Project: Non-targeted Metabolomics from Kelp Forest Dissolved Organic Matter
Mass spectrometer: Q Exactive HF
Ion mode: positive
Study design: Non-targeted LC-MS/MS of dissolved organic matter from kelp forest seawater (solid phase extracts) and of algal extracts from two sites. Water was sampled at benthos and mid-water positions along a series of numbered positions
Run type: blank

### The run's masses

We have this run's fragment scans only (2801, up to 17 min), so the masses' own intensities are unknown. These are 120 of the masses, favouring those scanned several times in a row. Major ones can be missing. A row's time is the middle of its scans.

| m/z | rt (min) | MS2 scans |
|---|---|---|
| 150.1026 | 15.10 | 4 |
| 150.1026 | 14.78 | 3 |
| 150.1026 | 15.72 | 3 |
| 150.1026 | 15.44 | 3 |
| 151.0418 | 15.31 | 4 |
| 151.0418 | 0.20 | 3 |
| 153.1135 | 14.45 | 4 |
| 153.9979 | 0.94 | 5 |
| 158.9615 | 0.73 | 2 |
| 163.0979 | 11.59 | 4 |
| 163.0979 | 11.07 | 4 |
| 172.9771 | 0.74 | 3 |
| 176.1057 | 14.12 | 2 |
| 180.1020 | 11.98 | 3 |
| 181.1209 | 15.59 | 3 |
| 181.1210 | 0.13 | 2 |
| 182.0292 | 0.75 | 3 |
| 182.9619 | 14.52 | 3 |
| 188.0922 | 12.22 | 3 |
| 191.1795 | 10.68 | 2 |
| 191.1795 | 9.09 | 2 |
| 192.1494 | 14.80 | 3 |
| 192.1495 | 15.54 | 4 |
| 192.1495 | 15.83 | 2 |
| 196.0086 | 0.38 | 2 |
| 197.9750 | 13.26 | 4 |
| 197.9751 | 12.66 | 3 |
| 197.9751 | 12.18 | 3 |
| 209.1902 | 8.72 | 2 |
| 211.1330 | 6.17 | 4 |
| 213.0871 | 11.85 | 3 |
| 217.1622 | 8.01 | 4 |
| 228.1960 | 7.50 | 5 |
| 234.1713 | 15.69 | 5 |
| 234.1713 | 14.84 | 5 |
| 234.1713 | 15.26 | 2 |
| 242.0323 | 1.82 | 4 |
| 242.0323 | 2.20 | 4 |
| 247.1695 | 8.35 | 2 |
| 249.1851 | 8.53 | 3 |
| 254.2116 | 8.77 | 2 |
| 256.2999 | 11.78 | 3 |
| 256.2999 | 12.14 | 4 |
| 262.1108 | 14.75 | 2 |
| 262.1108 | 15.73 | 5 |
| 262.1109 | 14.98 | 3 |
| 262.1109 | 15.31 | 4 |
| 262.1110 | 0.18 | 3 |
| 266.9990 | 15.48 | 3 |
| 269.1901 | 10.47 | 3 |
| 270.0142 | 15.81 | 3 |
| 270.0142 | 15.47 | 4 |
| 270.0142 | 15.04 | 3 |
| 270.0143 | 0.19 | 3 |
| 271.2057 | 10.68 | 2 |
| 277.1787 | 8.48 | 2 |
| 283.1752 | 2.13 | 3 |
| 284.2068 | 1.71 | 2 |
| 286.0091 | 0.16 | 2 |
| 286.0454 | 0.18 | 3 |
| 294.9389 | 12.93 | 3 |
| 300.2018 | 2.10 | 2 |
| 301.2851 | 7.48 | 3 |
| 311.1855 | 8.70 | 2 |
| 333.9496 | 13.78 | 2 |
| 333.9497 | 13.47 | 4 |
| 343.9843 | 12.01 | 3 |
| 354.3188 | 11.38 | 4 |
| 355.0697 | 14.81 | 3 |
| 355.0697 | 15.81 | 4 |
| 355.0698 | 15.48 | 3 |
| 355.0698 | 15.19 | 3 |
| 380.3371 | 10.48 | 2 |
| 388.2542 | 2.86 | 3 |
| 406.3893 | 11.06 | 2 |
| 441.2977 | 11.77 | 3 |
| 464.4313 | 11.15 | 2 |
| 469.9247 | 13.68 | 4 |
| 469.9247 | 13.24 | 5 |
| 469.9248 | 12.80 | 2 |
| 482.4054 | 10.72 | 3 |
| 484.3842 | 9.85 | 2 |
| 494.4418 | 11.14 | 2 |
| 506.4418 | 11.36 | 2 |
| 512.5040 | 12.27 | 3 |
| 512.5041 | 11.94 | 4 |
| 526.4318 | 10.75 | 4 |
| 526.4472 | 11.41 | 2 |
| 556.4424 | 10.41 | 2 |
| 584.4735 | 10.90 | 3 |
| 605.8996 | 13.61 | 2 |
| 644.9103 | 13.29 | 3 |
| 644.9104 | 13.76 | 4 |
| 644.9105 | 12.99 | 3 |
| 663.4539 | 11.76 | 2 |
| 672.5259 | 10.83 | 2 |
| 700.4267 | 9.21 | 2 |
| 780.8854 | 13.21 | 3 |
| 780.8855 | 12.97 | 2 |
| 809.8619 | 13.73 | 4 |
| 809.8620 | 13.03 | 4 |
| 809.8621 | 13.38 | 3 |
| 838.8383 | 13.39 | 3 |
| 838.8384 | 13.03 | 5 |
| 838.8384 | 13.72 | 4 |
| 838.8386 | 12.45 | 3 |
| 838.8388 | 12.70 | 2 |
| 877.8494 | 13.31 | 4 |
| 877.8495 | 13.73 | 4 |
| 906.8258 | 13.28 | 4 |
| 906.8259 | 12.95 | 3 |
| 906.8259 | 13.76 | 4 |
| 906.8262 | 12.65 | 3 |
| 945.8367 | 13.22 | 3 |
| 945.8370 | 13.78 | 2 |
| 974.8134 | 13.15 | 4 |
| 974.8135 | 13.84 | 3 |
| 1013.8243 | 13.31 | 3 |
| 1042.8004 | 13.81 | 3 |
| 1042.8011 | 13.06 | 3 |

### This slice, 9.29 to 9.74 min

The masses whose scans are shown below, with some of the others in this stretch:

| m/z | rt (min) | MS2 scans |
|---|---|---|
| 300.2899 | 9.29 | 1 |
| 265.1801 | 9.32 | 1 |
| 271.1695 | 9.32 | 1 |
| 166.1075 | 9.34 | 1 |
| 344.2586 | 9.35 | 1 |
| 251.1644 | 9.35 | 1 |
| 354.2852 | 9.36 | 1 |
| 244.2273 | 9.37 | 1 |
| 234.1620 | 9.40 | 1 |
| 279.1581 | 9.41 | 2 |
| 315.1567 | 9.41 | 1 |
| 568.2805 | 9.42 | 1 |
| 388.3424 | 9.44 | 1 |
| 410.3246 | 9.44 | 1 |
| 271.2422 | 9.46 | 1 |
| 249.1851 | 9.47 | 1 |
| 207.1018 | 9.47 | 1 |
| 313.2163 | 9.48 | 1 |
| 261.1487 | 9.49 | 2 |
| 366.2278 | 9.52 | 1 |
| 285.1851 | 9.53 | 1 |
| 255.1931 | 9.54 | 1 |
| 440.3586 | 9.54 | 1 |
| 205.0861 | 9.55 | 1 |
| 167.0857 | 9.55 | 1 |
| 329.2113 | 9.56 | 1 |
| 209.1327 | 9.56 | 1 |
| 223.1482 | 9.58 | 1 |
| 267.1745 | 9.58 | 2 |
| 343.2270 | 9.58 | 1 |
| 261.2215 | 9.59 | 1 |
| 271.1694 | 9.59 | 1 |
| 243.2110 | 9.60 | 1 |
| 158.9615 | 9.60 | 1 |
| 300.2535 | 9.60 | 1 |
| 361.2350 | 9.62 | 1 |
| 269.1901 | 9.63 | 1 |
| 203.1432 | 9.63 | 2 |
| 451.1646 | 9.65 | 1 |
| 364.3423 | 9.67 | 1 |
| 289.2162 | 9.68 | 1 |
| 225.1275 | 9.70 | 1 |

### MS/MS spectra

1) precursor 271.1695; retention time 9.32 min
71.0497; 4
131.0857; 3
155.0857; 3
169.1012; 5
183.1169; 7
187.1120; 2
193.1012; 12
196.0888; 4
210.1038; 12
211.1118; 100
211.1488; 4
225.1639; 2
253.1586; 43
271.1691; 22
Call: The ion is C18H23O2+.
Peak formulas, by exact mass: 71.0497: C4H7O+; 169.1012: C13H13+; 183.1169: C14H15+ (C4H8O2 lost); 193.1012: C15H13+; 210.1038: C15H14O+•; 211.1118: C15H15O+ (C3H8O lost); 211.1488: C16H19+ (C2H4O2 lost); 253.1586: C18H21O+ (H2O lost); 271.1691: C18H23O2+ (precursor)

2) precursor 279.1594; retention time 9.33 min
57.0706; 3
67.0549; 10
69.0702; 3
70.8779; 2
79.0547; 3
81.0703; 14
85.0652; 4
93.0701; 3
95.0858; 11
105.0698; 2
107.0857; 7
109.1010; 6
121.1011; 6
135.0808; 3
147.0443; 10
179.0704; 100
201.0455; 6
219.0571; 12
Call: The ion is C16H23O4+.
Peak formulas, by exact mass: 67.0549: C5H7+; 81.0703: C6H9+; 95.0858: C7H11+; 107.0857: C8H11+; 109.1010: C8H13+; 121.1011: C9H13+; 147.0443: C9H7O2+; 179.0704: C10H11O3+

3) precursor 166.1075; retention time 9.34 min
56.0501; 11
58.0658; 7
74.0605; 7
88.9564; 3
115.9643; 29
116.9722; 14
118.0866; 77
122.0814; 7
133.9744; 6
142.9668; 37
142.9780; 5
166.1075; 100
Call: The ion is C6H16NO4+.
Chance of each structure for C6H15NO4 [M+H]+: 2-hydroxy-N,N-bis(2-hydroxyethyl)ethanamine oxide, [O-][N+](CCO)(CCO)CCO (0.48); other (0.52)
Peak formulas, by exact mass: 56.0501: C3H6N+; 58.0658: C3H8N+; 74.0605: C3H8NO+ (C3H8O3 lost); 118.0866: C5H12NO2+ (CH4O2 lost); 122.0814: C4H12NO3+ (C2H4O lost); 166.1075: C6H16NO4+ (precursor)

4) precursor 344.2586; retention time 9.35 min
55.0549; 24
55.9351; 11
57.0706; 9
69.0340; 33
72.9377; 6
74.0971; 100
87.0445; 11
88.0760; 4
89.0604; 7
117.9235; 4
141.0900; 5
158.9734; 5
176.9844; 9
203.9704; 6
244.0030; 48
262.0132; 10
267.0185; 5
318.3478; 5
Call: Best ion formula, uncertain: C22H34NO2+.
Peak formulas, by exact mass: 55.0549: C4H7+; 57.0706: C4H9+; 69.0340: C4H5O+; 74.0971: C4H12N+; 87.0445: C4H7O2+; 88.0760: C4H10NO+

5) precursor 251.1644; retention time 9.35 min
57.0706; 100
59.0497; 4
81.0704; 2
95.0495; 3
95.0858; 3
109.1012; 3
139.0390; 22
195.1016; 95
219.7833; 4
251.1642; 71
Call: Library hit: 3,5-Di-Tert-Butyl-4-Hydroxybenzoic Acid; C15H22O3; [M+H]+; c1(C(C)(C)C)cc(C(=O)O)cc(C(C)(C)C)c1O.
Peak formulas, by exact mass: 57.0706: C4H9+ from *C(C)(C)C; 95.0495: C6H7O+; 139.0390: C7H7O3+; 195.1016: C11H15O3+ from *c1cc(C(=O)O)cc(C(C)(C)C)c1O; 251.1642: C15H23O3+ (precursor)

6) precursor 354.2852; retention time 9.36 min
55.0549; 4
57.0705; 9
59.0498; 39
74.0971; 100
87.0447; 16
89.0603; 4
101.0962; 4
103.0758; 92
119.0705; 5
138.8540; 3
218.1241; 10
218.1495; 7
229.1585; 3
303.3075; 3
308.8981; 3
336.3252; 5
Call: Fragments with one fitting formula: 119.0705 C5H11O3+, 103.0758 C5H11O2+, 87.0447 C4H7O2+, 74.0971 C4H12N+, 57.0705 C4H9+. No confident formula. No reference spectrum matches.

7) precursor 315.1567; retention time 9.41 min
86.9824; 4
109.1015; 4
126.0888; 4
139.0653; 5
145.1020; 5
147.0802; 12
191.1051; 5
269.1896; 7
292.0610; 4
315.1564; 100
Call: The ion is C17H24NaO4+. This ion alone may not settle the call.
Peak formulas, by exact mass: 109.1015: C8H13+; 145.1020: C11H13+; 147.0802: C10H11O+; 191.1051: C10H16NaO2+; 315.1564: C17H24NaO4+ (precursor)

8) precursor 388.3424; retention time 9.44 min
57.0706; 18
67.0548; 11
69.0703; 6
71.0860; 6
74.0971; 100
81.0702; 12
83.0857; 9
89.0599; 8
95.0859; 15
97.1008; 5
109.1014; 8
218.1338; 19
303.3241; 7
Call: The ion is C22H46NO4+.
Peak formulas, by exact mass: 57.0706: C4H9+; 67.0548: C5H7+; 69.0703: C5H9+; 71.0860: C5H11+; 81.0702: C6H9+; 83.0857: C6H11+; 95.0859: C7H11+; 97.1008: C7H13+; 109.1014: C8H13+

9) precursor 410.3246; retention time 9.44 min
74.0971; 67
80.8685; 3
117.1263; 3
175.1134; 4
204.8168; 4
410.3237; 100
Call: The ion is C22H45NNaO4+. This ion alone may not settle the call.
Peak formulas, by exact mass: 74.0971: C4H12N+; 410.3237: C22H45NNaO4+ (precursor)

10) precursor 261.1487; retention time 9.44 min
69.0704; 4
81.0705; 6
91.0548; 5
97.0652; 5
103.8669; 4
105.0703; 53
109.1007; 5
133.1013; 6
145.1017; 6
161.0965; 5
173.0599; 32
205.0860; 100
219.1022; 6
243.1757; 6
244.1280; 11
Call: The ion is C16H21O3+.
Peak formulas, by exact mass: 81.0705: C6H9+; 91.0548: C7H7+; 97.0652: C6H9O+; 105.0703: C8H9+; 109.1007: C8H13+; 133.1013: C10H13+; 145.1017: C11H13+; 161.0965: C11H13O+; 173.0599: C11H9O2+ (C5H12O lost); 205.0860: C12H13O3+ (C4H8 lost); 219.1022: C13H15O3+ (C3H6 lost)

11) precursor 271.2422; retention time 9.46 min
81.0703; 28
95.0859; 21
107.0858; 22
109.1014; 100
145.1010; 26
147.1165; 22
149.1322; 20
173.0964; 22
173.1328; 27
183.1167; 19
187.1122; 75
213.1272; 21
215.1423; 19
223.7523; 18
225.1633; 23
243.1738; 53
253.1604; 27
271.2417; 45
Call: The ion is C20H31+.
Chance of each structure: Ethylestrenol, CCC1(O)CCC2C3CCC4=CCCCC4C3CCC21C as [M+H-H2O]+ (0.22); Bolenol, CCC1(O)CCC2C3CC=C4CCCCC4C3CCC21C as [M+H-H2O]+ (0.04); CC1C=C2CCC3C(CCC4(C)C(C)CCC34)C2=CC1 as [M+H]+ (0.03); other (0.71)
Peak formulas, by exact mass: 81.0703: C6H9+; 95.0859: C7H11+; 107.0858: C8H11+; 109.1014: C8H13+; 145.1010: C11H13+; 147.1165: C11H15+; 149.1322: C11H17+; 173.1328: C13H17+ (C7H14 lost); 271.2417: C20H31+ (precursor)

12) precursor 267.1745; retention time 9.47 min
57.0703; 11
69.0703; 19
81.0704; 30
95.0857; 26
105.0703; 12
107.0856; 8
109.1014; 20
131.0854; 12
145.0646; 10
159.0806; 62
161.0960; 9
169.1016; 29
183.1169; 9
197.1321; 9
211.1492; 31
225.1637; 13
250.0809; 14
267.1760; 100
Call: The ion is C19H23O+.
Peak formulas, by exact mass: 57.0703: C4H9+; 69.0703: C5H9+; 81.0704: C6H9+; 95.0857: C7H11+; 105.0703: C8H9+; 107.0856: C8H11+; 109.1014: C8H13+; 131.0854: C10H11+; 145.0646: C10H9O+; 159.0806: C11H11O+; 161.0960: C11H13O+; 169.1016: C13H13+ (C6H10O lost); 183.1169: C14H15+ (C5H8O lost); 197.1321: C15H17+ (C4H6O lost); 211.1492: C16H19+ (C3H4O lost); 225.1637: C17H21+ (C2H2O lost); 267.1760: C19H23O+ (precursor)

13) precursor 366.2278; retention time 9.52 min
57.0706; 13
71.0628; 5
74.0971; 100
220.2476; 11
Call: Best ion formula, uncertain: C20H32NO5+.
Peak formulas, by exact mass: 57.0706: C4H9+; 74.0971: C4H12N+

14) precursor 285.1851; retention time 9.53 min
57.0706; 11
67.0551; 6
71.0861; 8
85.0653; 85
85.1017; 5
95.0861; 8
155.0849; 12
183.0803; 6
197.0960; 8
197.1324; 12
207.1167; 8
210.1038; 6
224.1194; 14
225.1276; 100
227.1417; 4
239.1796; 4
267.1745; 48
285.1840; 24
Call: The ion is C19H25O2+.
Peak formulas, by exact mass: 57.0706: C4H9+; 67.0551: C5H7+; 71.0861: C5H11+; 85.0653: C5H9O+; 85.1017: C6H13+; 95.0861: C7H11+; 183.0803: C13H11O+; 197.0960: C14H13O+ (C5H12O lost); 197.1324: C15H17+ (C4H8O2 lost); 207.1167: C16H15+; 224.1194: C16H16O+•; 225.1276: C16H17O+ (C3H8O lost); 239.1796: C18H23+ (CH2O2 lost); 267.1745: C19H23O+ (H2O lost); 285.1840: C19H25O2+ (precursor)

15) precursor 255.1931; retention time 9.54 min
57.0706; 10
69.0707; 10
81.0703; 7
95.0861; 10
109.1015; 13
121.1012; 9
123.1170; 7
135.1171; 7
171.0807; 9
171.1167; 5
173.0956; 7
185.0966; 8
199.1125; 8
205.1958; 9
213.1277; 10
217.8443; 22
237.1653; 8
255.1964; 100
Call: No confident formula. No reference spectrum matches.

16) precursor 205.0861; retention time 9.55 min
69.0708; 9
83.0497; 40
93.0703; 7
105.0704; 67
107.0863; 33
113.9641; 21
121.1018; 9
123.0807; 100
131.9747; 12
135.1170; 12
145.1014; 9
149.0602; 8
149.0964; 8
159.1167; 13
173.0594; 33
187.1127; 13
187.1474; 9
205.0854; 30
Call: Likely Vanillin isobutyrate, COc1cc(C=O)ccc1OC(=O)C(C)C (C12H14O4, [M+H-H2O]+). Likely class: Phenol esters.
Chance of each structure for C12H14O4 [M+H-H2O]+: Vanillin isobutyrate, COc1cc(C=O)ccc1OC(=O)C(C)C (0.83); other (0.17)
Peak formulas, by exact mass: 69.0708: C5H9+; 83.0497: C5H7O+; 93.0703: C7H9+; 105.0704: C8H9+; 107.0863: C8H11+ (C4H2O3 lost); 121.1018: C9H13+ (C3O3 lost); 123.0807: C8H11O+ (C4H2O2 lost); 149.0602: C9H9O2+ (C3H4O lost); 149.0964: C10H13O+ (C2O2 lost); 173.0594: C11H9O2+ (CH4O lost); 205.0854: C12H13O3+ (precursor)

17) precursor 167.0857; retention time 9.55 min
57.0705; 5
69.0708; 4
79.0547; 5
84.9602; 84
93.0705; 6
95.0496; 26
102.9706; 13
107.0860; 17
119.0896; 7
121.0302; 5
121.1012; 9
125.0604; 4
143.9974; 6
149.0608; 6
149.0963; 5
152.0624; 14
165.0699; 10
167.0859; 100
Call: Best ion formula, uncertain: C13H11+. May be an in-source fragment.

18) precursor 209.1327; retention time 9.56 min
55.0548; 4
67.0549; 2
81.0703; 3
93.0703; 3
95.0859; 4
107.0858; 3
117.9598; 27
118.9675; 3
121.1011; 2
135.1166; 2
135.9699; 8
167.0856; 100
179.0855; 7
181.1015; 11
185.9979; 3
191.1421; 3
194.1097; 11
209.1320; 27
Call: Best ion formula, uncertain: C16H17+.
Peak formulas, by exact mass: 167.0856: C13H11+ (C3H6 lost); 179.0855: C14H11+ (C2H6 lost); 181.1015: C14H13+ (C2H4 lost); 194.1097: C15H14+•; 209.1320: C16H17+ (precursor)

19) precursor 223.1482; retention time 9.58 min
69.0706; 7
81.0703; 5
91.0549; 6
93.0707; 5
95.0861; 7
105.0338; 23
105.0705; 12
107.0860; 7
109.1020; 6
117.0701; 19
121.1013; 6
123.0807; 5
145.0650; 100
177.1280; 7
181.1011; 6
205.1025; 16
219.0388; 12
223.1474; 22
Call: Fragments with one fitting formula: 117.0701 C9H9+, 105.0705 C8H9+, 95.0861 C7H11+, 91.0549 C7H7+, 69.0706 C5H9+. No confident formula. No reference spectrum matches.

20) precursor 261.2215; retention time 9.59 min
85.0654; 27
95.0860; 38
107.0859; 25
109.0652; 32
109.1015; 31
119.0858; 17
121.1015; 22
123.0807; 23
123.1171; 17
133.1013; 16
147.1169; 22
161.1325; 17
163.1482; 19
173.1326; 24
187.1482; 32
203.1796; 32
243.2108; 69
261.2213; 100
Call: The ion is C18H29O+.
Peak formulas, by exact mass: 85.0654: C5H9O+; 95.0860: C7H11+; 107.0859: C8H11+; 109.0652: C7H9O+; 109.1015: C8H13+; 119.0858: C9H11+; 121.1015: C9H13+; 123.0807: C8H11O+; 123.1171: C9H15+; 133.1013: C10H13+; 147.1169: C11H15+; 161.1325: C12H17+; 163.1482: C12H19+ (C6H10O lost); 173.1326: C13H17+ (C5H12O lost); 187.1482: C14H19+ (C4H10O lost); 203.1796: C15H23+ (C3H6O lost); 243.2108: C18H27+ (H2O lost); 261.2213: C18H29O+ (precursor)

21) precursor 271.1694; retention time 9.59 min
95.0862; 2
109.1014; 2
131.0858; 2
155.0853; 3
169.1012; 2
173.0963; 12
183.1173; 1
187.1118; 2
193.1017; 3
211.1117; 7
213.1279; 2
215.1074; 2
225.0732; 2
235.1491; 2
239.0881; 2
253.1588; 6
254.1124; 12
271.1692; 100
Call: The ion is C18H23O2+.
Peak formulas, by exact mass: 95.0862: C7H11+; 109.1014: C8H13+; 131.0858: C10H11+; 155.0853: C12H11+; 169.1012: C13H13+; 173.0963: C12H13O+ (C6H10O lost); 183.1173: C14H15+ (C4H8O2 lost); 187.1118: C13H15O+ (C5H8O lost); 193.1017: C15H13+; 211.1117: C15H15O+ (C3H8O lost); 213.1279: C15H17O+ (C3H6O lost); 215.1074: C14H15O2+ (C4H8 lost); 235.1491: C18H19+ (2 H2O lost); 253.1588: C18H21O+ (H2O lost); 271.1692: C18H23O2+ (precursor)

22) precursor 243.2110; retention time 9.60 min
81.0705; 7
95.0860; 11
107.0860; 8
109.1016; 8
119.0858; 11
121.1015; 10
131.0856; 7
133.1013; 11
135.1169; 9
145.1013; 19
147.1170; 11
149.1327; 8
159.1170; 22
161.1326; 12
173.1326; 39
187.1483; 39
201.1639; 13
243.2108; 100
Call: The ion is C18H27+.
Peak formulas, by exact mass: 81.0705: C6H9+; 95.0860: C7H11+; 107.0860: C8H11+; 109.1016: C8H13+; 119.0858: C9H11+; 121.1015: C9H13+; 131.0856: C10H11+; 133.1013: C10H13+; 135.1169: C10H15+; 145.1013: C11H13+ (C7H14 lost); 147.1170: C11H15+ (C7H12 lost); 149.1327: C11H17+ (C7H10 lost); 159.1170: C12H15+ (C6H12 lost); 161.1326: C12H17+ (C6H10 lost); 173.1326: C13H17+ (C5H10 lost); 187.1483: C14H19+ (C4H8 lost); 201.1639: C15H21+ (C3H6 lost); 243.2108: C18H27+ (precursor)

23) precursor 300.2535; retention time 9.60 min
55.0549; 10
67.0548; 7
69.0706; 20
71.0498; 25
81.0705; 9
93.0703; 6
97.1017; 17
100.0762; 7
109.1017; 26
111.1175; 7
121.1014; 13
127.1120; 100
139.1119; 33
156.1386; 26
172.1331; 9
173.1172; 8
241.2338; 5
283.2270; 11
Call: The ion is C17H34NO3+.
Peak formulas, by exact mass: 55.0549: C4H7+; 67.0548: C5H7+; 69.0706: C5H9+; 71.0498: C4H7O+; 81.0705: C6H9+; 93.0703: C7H9+; 97.1017: C7H13+; 109.1017: C8H13+; 111.1175: C8H15+; 121.1014: C9H13+; 127.1120: C8H15O+; 139.1119: C9H15O+; 156.1386: C9H18NO+; 172.1331: C9H18NO2+; 173.1172: C9H17O3+; 283.2270: C17H31O3+ (NH3 lost)

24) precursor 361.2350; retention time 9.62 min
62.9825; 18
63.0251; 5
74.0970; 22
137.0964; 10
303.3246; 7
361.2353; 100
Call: Fragments with one fitting formula: 137.0964 C9H13O+, 74.0970 C4H12N+. No confident formula. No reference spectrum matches.

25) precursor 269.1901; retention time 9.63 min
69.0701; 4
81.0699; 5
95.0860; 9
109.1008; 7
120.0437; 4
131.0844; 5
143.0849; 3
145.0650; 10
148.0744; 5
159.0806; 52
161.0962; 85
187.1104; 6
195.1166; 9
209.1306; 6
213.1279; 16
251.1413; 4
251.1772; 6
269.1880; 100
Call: Precursor loses C4H8 to 213.1279. Tentative formulas, best first: C19H25O+, score 0.94. Under C19H25O+: assigned ions: 213.1279 C15H17O+, 195.1166 C15H15+, 161.0962 C11H13O+, 159.0806 C11H11O+, 145.0650 C10H9O+, 109.1008 C8H13+, 95.0860 C7H11+, 81.0699 C6H9+, 69.0701 C5H9+. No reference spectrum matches.

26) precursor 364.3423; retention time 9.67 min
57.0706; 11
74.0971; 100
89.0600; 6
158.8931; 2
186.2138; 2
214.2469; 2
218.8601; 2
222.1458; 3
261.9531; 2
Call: Fragments with one fitting formula: 89.0600 C4H9O2+, 74.0971 C4H12N+. No confident formula. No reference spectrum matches.

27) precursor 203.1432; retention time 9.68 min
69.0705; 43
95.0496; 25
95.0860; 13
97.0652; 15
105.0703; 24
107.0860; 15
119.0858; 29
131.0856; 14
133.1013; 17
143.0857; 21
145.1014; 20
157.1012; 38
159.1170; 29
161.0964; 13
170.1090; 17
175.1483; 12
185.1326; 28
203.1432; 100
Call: The ion is C14H19O+.
Peak formulas, by exact mass: 69.0705: C5H9+; 95.0496: C6H7O+; 95.0860: C7H11+; 97.0652: C6H9O+; 105.0703: C8H9+ (C6H10O lost); 107.0860: C8H11+ (C6H8O lost); 119.0858: C9H11+ (C5H8O lost); 131.0856: C10H11+ (C4H8O lost); 133.1013: C10H13+ (C4H6O lost); 143.0857: C11H11+ (C3H8O lost); 145.1014: C11H13+ (C3H6O lost); 157.1012: C12H13+ (C2H6O lost); 159.1170: C12H15+ (C2H4O lost); 161.0964: C11H13O+ (C3H6 lost); 170.1090: C13H14+•; 175.1483: C13H19+ (CO lost); 185.1326: C14H17+ (H2O lost); 203.1432: C14H19O+ (precursor)

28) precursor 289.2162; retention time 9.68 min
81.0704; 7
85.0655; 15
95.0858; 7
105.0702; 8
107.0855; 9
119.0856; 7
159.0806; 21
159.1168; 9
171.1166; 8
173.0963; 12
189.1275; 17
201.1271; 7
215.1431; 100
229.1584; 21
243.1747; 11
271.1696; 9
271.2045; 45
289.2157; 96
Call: The ion is C19H29O2+.
Peak formulas, by exact mass: 81.0704: C6H9+; 85.0655: C5H9O+; 95.0858: C7H11+; 105.0702: C8H9+; 107.0855: C8H11+; 119.0856: C9H11+; 159.0806: C11H11O+; 159.1168: C12H15+; 171.1166: C13H15+; 173.0963: C12H13O+; 189.1275: C13H17O+; 201.1271: C14H17O+ (C5H12O lost); 215.1431: C15H19O+ (C4H10O lost); 229.1584: C16H21O+ (C3H8O lost); 243.1747: C17H23O+ (C2H6O lost); 289.2157: C19H29O2+ (precursor)

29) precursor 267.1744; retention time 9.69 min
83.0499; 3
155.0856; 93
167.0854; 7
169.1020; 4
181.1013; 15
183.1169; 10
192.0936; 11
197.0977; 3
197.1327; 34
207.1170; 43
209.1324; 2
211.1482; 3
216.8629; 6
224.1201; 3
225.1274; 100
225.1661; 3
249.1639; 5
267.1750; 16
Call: The ion is C19H23O+.
Peak formulas, by exact mass: 155.0856: C12H11+; 167.0854: C13H11+; 181.1013: C14H13+ (C5H10O lost); 183.1169: C14H15+ (C5H8O lost); 192.0936: C15H12+•; 197.1327: C15H17+ (C4H6O lost); 207.1170: C16H15+ (C3H8O lost); 225.1274: C16H17O+ (C3H6 lost); 249.1639: C19H21+ (H2O lost); 267.1750: C19H23O+ (precursor)

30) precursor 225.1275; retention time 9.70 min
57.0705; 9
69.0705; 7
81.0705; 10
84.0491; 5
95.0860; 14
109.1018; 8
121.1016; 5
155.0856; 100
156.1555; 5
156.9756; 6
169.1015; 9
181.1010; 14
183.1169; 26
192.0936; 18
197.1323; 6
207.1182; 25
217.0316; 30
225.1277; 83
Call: The ion is C16H17O+.
Peak formulas, by exact mass: 57.0705: C4H9+; 69.0705: C5H9+; 81.0705: C6H9+; 95.0860: C7H11+; 109.1018: C8H13+; 121.1016: C9H13+; 155.0856: C12H11+ (C4H6O lost); 169.1015: C13H13+ (C3H4O lost); 181.1010: C14H13+ (C2H4O lost); 183.1169: C14H15+ (C2H2O lost); 192.0936: C15H12+•; 197.1323: C15H17+ (CO lost); 207.1182: C16H15+ (H2O lost); 225.1277: C16H17O+ (precursor)

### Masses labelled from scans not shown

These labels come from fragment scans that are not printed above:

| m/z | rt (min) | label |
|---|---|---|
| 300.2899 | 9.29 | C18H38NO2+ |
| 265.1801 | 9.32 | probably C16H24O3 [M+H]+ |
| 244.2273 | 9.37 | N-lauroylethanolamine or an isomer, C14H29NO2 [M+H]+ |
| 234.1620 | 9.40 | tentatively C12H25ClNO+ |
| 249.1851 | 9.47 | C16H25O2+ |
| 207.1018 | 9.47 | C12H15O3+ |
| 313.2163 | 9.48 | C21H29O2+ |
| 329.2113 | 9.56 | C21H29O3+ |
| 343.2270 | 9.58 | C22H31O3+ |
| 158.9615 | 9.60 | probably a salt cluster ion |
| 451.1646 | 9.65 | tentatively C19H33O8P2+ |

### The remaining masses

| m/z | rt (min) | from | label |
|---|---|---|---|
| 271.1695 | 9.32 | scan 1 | C18H23O2+ |
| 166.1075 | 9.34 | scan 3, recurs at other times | C6H16NO4+ (perhaps background, or a peak's tail) |
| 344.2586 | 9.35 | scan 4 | tentatively C22H34NO2+ |
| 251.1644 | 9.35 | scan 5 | putatively 3,5-Di-Tert-Butyl-4-Hydroxybenzoic Acid, C15H22O3 [M+H]+, usually a lab contaminant |
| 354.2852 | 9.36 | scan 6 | no label |
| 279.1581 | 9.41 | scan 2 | C16H23O4+ |
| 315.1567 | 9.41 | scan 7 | probably C17H24NaO4+ |
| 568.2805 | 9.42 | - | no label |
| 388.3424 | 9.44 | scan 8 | C22H46NO4+ |
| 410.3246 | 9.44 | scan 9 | probably C22H45NNaO4+ |
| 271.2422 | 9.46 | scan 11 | C20H31+ |
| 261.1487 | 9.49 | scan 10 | C16H21O3+ |
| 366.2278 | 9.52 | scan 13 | tentatively C20H32NO5+ |
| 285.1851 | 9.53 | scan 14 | C19H25O2+ |
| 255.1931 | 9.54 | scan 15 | no label |
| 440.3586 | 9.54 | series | probably an ethoxylated polymer, one of a series 44.026 Da apart in neutral mass |
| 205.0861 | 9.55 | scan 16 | likely Vanillin isobutyrate, C12H14O4 [M+H-H2O]+ |
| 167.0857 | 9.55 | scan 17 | tentatively C13H11+ |
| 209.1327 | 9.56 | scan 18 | tentatively C16H17+ |
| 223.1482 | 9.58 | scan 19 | no label |
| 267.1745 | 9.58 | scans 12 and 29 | C19H23O+ |
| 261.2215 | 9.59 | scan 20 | C18H29O+ |
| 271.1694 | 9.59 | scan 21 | C18H23O2+ |
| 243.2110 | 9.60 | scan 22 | C18H27+ |
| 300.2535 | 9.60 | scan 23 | C17H34NO3+ |
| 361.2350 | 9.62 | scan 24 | no label |
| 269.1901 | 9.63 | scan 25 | no label |
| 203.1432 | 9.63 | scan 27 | C14H19O+ |
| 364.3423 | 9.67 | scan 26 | no label |
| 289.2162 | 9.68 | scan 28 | C19H29O2+ |
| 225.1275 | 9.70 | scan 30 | C16H17O+ |